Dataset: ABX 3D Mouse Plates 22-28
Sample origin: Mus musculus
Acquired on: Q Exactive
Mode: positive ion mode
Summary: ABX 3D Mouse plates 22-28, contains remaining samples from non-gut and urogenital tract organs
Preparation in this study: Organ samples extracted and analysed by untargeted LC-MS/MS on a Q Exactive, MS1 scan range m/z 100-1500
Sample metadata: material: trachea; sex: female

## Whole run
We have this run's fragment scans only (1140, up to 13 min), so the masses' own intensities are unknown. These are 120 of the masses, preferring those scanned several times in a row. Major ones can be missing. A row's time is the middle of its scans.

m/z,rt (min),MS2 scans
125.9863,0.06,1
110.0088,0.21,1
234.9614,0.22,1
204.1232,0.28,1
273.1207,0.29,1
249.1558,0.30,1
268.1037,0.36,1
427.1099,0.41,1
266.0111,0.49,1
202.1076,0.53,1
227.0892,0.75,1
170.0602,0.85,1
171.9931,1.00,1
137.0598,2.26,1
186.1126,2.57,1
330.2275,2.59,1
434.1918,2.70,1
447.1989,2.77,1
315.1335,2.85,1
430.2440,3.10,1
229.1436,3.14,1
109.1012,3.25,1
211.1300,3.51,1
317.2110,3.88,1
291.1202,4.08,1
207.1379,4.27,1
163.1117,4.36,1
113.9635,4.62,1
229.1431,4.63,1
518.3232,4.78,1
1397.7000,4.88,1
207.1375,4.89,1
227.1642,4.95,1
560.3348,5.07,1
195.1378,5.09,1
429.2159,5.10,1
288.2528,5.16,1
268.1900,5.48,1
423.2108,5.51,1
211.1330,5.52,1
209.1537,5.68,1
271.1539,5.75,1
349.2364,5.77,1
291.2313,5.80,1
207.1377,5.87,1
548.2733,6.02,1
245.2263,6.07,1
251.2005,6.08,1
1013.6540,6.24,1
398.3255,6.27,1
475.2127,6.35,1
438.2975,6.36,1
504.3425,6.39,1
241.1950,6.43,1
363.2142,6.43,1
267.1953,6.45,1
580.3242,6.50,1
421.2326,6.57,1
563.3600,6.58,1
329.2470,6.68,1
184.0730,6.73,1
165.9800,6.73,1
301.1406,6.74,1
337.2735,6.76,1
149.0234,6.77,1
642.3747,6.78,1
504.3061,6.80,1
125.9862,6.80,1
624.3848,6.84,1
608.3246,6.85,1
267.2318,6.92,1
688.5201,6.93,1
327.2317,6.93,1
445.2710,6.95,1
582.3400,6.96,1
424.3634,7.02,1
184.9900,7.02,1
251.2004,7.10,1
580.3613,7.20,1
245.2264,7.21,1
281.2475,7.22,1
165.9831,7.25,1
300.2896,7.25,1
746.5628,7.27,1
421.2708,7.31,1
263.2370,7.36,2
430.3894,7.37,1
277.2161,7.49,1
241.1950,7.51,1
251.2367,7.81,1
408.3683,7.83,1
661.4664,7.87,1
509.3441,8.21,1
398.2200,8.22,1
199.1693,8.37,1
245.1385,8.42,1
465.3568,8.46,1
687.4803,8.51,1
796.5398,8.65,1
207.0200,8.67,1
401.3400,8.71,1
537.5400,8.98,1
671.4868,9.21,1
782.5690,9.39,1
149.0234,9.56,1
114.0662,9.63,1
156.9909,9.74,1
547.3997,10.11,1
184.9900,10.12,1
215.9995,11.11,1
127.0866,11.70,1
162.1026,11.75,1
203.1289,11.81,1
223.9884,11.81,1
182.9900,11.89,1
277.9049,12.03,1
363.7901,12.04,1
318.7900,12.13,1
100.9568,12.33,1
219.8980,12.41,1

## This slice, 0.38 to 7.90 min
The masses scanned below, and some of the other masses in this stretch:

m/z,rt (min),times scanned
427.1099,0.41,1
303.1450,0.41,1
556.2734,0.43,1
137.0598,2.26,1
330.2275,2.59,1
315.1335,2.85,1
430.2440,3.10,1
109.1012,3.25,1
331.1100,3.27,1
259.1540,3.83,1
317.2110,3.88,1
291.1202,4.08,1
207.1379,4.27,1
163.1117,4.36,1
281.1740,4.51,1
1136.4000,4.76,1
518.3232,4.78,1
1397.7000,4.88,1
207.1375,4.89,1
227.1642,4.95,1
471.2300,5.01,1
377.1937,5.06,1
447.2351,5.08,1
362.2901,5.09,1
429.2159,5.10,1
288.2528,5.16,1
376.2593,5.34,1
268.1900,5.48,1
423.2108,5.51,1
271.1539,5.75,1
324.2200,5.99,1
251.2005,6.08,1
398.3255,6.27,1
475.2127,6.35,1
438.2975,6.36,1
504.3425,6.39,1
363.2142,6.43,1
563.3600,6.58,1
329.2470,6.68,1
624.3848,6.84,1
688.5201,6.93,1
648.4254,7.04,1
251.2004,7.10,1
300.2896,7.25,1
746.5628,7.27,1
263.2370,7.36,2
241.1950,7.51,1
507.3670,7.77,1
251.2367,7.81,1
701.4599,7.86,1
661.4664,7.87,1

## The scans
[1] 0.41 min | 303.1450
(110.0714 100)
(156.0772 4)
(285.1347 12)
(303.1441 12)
Ion C15H19N4O3+, likely [M+H]+ of C15H18N4O3; structure open. Likely class: Carboxylic acids and derivatives.
Annotated peaks:
- 110.0714 = C5H8N3+
- 156.0772 = C6H10N3O2+
- 285.1347 = C15H17N4O2+
- 303.1441 = C15H19N4O3+ (precursor)
Structure candidates for C15H18N4O3 [M+H]+, most likely first:
- Histidinyl-Phenylalanine, NC(Cc1cnc[nH]1)C(=O)NC(Cc1ccccc1)C(=O)O 18%
- Phe-his, NC(Cc1ccccc1)C(=O)NC(Cc1cnc[nH]1)C(=O)O 4%
- none of these 78%

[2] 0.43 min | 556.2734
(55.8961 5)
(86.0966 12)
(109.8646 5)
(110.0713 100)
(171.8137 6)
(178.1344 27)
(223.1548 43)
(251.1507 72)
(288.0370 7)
Ion formula C23H38N7O9+; adduct and structure open. Likely class: Polypeptides.
Annotated peaks:
- 86.0966 = C5H12N+
- 110.0713 = C5H8N3+
- 178.1344 = C10H16N3+
- 251.1507 = C12H19N4O2+
- 288.0370 = C11H6N5O5+

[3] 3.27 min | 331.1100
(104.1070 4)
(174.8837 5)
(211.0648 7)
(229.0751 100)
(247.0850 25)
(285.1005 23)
Formula candidates: C17H16FN2O4+, score 0.35.

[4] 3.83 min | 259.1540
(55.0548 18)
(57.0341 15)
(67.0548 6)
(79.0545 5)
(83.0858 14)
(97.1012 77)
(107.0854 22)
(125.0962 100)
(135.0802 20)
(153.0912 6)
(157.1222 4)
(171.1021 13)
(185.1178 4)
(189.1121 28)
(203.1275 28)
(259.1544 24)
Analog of Diethyl 2-methyl-3-oxosuccinate (CCOC(=O)C(=O)C(C)C(=O)OCC); mass difference +56.0626, +C4H8. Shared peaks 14, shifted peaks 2. Ion C13H23O5+, neutral C13H22O5. The formula is firmer than the structure.
Annotated peaks:
- 55.0548 = C4H7+
- 57.0341 = C3H5O+
- 67.0548 = C5H7+
- 79.0545 = C6H7+
- 83.0858 = C6H11+
- 97.1012 = C7H13+
- 107.0854 = C8H11+
- 125.0962 = C8H13O+
- 135.0802 = C9H11O+
- 153.0912 = C9H13O2+
- 157.1222 = C9H17O2+
- 185.1178 = C10H17O3+
- 203.1275 = C10H19O4+
- 259.1544 = C13H23O5+ (precursor)

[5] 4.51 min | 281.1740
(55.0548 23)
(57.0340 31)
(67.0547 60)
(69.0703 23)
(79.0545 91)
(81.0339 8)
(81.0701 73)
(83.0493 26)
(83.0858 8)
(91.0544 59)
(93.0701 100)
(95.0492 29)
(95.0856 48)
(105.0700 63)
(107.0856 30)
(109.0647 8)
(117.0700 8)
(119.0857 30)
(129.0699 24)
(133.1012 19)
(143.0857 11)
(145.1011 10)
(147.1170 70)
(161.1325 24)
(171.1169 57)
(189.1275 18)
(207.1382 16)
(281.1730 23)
Ion formula C16H25O4+; adduct and structure open.
Annotated peaks:
- 55.0548 = C4H7+
- 57.0340 = C3H5O+
- 67.0547 = C5H7+
- 69.0703 = C5H9+
- 79.0545 = C6H7+
- 81.0339 = C5H5O+
- 81.0701 = C6H9+
- 83.0493 = C5H7O+
- 83.0858 = C6H11+
- 91.0544 = C7H7+
- 93.0701 = C7H9+
- 95.0492 = C6H7O+
- 95.0856 = C7H11+
- 105.0700 = C8H9+
- 107.0856 = C8H11+
- 109.0647 = C7H9O+
- 117.0700 = C9H9+
- 119.0857 = C9H11+
- 129.0699 = C10H9+
- 133.1012 = C10H13+
- 143.0857 = C11H11+
- 145.1011 = C11H13+
- 147.1170 = C11H15+
- 161.1325 = C12H17+
- 171.1169 = C13H15+
- 189.1275 = C13H17O+
- 207.1382 = C13H19O2+
- 281.1730 = C16H25O4+ (precursor)

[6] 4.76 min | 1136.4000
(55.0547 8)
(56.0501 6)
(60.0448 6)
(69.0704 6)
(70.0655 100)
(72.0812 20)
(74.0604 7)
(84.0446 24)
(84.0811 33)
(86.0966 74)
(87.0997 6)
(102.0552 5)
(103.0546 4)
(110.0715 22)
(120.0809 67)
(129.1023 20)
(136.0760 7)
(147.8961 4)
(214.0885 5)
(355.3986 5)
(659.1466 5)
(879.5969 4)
Fragments with one fitting formula: 136.0760 C8H10NO+, 129.1023 C6H13N2O+, 120.0809 C8H10N+, 110.0715 C5H8N3+, 86.0966 C5H12N+, 84.0811 C5H10N+, 84.0446 C4H6NO+, 74.0604 C3H8NO+, 72.0812 C4H10N+, 70.0655 C4H8N+, 69.0704 C5H9+, 60.0448 C2H6NO+, 56.0501 C3H6N+, 55.0547 C4H7+.

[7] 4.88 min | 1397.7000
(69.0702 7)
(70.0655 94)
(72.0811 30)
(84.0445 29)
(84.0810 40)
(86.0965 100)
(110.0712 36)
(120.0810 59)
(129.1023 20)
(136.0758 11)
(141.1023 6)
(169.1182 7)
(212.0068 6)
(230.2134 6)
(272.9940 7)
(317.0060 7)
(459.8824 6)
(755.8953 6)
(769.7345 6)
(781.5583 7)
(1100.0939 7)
Fragments with one fitting formula: 141.1023 C7H13N2O+, 136.0758 C8H10NO+, 129.1023 C6H13N2O+, 120.0810 C8H10N+, 110.0712 C5H8N3+, 86.0965 C5H12N+, 84.0810 C5H10N+, 84.0445 C4H6NO+, 72.0811 C4H10N+, 70.0655 C4H8N+, 69.0702 C5H9+.

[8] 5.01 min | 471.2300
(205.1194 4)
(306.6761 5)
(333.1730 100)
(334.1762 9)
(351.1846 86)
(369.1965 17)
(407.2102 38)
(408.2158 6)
Formula candidates: C26H35N2O4S+, score 0.11.

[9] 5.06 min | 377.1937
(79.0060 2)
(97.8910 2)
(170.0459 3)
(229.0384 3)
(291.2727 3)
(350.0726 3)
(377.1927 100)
Tentative composition C19H30NaO6+. A better scan would help confirm this.

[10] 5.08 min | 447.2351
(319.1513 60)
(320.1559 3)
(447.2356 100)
Ion formula C23H36NaO7+; adduct and structure open. Likely class: Prenol lipids.
Annotated peaks:
- 319.1513 = C16H24NaO5+
- 447.2356 = C23H36NaO7+ (precursor)

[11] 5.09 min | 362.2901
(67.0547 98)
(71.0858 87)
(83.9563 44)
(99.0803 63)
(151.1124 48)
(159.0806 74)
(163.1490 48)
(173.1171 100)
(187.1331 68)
Ion formula C19H40NO5+; adduct and structure open. Likely class: Glycerolipids.
Annotated peaks:
- 67.0547 = C5H7+
- 71.0858 = C5H11+
- 99.0803 = C6H11O+
- 151.1124 = C10H15O+
- 159.0806 = C11H11O+
- 163.1490 = C12H19+
- 173.1171 = C9H17O3+
- 187.1331 = C10H19O3+

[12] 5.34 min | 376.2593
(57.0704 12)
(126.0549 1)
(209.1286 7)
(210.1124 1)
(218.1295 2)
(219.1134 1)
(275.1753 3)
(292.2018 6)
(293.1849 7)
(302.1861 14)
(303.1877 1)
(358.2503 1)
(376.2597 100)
Ion formula C21H34N3O3+; adduct and structure open. Likely class: Benzene and substituted derivatives.
Annotated peaks:
- 57.0704 = C4H9+
- 126.0549 = C6H8NO2+
- 209.1286 = C11H17N2O2+
- 210.1124 = C11H16NO3+
- 218.1295 = C12H16N3O+
- 219.1134 = C12H15N2O2+
- 275.1753 = C16H23N2O2+
- 292.2018 = C16H26N3O2+
- 293.1849 = C16H25N2O3+
- 302.1861 = C17H24N3O2+
- 358.2503 = C21H32N3O2+
- 376.2597 = C21H34N3O3+ (precursor)

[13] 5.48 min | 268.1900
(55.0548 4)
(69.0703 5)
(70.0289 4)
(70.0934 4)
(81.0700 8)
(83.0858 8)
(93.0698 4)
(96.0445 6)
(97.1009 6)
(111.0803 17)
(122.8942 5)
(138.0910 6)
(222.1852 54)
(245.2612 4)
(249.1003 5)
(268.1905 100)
Ion C15H26NO3+, likely [M+H]+ of C15H25NO3; structure open. Likely class: Carboxylic acids and derivatives.
Annotated peaks:
- 55.0548 = C4H7+
- 69.0703 = C5H9+
- 70.0289 = C3H4NO+
- 81.0700 = C6H9+
- 83.0858 = C6H11+
- 93.0698 = C7H9+
- 96.0445 = C5H6NO+
- 97.1009 = C7H13+
- 111.0803 = C7H11O+
- 138.0910 = C8H12NO+
- 222.1852 = C14H24NO+
- 268.1905 = C15H26NO3+ (precursor)

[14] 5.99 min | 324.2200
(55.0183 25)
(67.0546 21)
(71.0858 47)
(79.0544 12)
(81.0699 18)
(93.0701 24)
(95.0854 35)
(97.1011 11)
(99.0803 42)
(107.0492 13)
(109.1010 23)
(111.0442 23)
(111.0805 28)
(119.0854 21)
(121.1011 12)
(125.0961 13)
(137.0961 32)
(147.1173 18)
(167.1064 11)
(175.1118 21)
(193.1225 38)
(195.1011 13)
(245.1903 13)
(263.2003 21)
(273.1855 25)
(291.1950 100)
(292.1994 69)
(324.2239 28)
Fragments with one fitting formula: 147.1173 C11H15+, 121.1011 C9H13+, 119.0854 C9H11+, 111.0805 C7H11O+, 111.0442 C6H7O2+, 109.1010 C8H13+, 107.0492 C7H7O+, 99.0803 C6H11O+, 97.1011 C7H13+, 95.0854 C7H11+, 93.0701 C7H9+, 81.0699 C6H9+, 79.0544 C6H7+, 71.0858 C5H11+, 67.0546 C5H7+, 55.0183 C3H3O+.

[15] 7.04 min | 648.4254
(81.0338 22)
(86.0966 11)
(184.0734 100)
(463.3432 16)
Tentative composition C33H63NO9P+.
Annotated peaks:
- 81.0338 = C5H5O+
- 86.0966 = C5H12N+
- 184.0734 = C5H15NO4P+
- 463.3432 = C28H47O5+

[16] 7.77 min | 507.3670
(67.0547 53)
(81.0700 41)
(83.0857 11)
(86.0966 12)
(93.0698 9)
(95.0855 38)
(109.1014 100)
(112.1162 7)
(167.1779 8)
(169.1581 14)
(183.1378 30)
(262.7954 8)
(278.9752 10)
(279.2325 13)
Fragments with one fitting formula: 109.1014 C8H13+, 95.0855 C7H11+, 93.0698 C7H9+, 86.0966 C5H12N+, 83.0857 C6H11+, 81.0700 C6H9+, 67.0547 C5H7+.

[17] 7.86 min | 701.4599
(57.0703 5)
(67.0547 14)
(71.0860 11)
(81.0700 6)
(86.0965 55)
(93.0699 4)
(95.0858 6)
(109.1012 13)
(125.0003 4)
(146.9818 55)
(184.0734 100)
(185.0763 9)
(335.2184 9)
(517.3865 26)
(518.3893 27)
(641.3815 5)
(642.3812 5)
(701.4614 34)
Fragments with one fitting formula: 109.1012 C8H13+, 95.0858 C7H11+, 86.0965 C5H12N+, 81.0700 C6H9+, 71.0860 C5H11+, 67.0547 C5H7+.

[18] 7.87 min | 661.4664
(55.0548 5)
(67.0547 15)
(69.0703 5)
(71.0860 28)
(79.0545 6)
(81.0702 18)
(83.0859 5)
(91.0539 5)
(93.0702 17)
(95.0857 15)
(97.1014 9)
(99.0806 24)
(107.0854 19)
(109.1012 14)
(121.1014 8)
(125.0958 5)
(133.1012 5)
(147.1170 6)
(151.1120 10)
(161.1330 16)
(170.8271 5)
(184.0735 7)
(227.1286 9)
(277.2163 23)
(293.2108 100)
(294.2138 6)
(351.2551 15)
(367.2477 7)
Formula candidates: C39H65O8+, score 0.83. If right, neutral C39H64O8, [M+H]+. Under C39H65O8+: assigned product ions: 367.2477 C21H35O5+, 293.2108 C18H29O3+, 277.2163 C18H29O2+, 227.1286 C12H19O4+, 161.1330 C12H17+, 151.1120 C10H15O+, 147.1170 C11H15+, 133.1012 C10H13+, 125.0958 C8H13O+, 121.1014 C9H13+, 109.1012 C8H13+, 107.0854 C8H11+, 99.0806 C6H11O+, 97.1014 C7H13+, 95.0857 C7H11+, 93.0702 C7H9+, 91.0539 C7H7+, 83.0859 C6H11+, 81.0702 C6H9+, 79.0545 C6H7+, 71.0860 C5H11+, 69.0703 C5H9+, 67.0547 C5H7+, 55.0548 C4H7+.

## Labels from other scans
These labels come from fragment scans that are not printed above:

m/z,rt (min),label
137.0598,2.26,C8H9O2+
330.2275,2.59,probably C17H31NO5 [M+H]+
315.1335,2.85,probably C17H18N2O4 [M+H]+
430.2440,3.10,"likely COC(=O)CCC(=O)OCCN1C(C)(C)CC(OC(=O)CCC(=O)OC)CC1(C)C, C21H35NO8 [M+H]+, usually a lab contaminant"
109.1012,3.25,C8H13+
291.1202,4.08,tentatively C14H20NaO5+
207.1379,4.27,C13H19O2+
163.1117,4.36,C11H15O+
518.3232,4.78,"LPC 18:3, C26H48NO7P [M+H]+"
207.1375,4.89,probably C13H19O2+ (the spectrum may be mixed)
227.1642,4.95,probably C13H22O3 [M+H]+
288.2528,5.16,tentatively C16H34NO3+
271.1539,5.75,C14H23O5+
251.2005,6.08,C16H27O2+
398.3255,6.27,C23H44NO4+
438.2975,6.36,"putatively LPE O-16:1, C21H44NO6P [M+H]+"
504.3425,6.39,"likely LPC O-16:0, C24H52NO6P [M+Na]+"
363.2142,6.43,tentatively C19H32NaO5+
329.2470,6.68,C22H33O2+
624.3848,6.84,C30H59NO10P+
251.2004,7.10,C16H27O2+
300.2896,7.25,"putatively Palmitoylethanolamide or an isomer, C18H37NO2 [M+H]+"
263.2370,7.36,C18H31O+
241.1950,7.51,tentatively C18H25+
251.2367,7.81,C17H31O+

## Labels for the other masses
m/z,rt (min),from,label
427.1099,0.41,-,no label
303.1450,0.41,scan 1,probably C15H18N4O3 [M+H]+
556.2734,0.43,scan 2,C23H38N7O9+
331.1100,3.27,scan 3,no label
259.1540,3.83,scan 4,C13H23O5+
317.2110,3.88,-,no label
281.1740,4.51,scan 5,C16H25O4+
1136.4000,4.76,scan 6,no label
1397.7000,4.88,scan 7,no label
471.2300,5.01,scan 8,no label
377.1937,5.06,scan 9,tentatively C19H30NaO6+
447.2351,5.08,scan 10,C23H36NaO7+
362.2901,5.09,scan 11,C19H40NO5+
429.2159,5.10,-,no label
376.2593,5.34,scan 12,C21H34N3O3+
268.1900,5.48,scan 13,probably C15H25NO3 [M+H]+
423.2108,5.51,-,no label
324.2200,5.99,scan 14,no label
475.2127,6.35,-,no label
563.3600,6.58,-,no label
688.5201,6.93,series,"probably an ethoxylated polymer, in a series 44.026 Da apart in neutral mass"
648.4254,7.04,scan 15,tentatively C33H63NO9P+
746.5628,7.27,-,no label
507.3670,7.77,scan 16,no label
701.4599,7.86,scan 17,no label
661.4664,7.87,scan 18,no label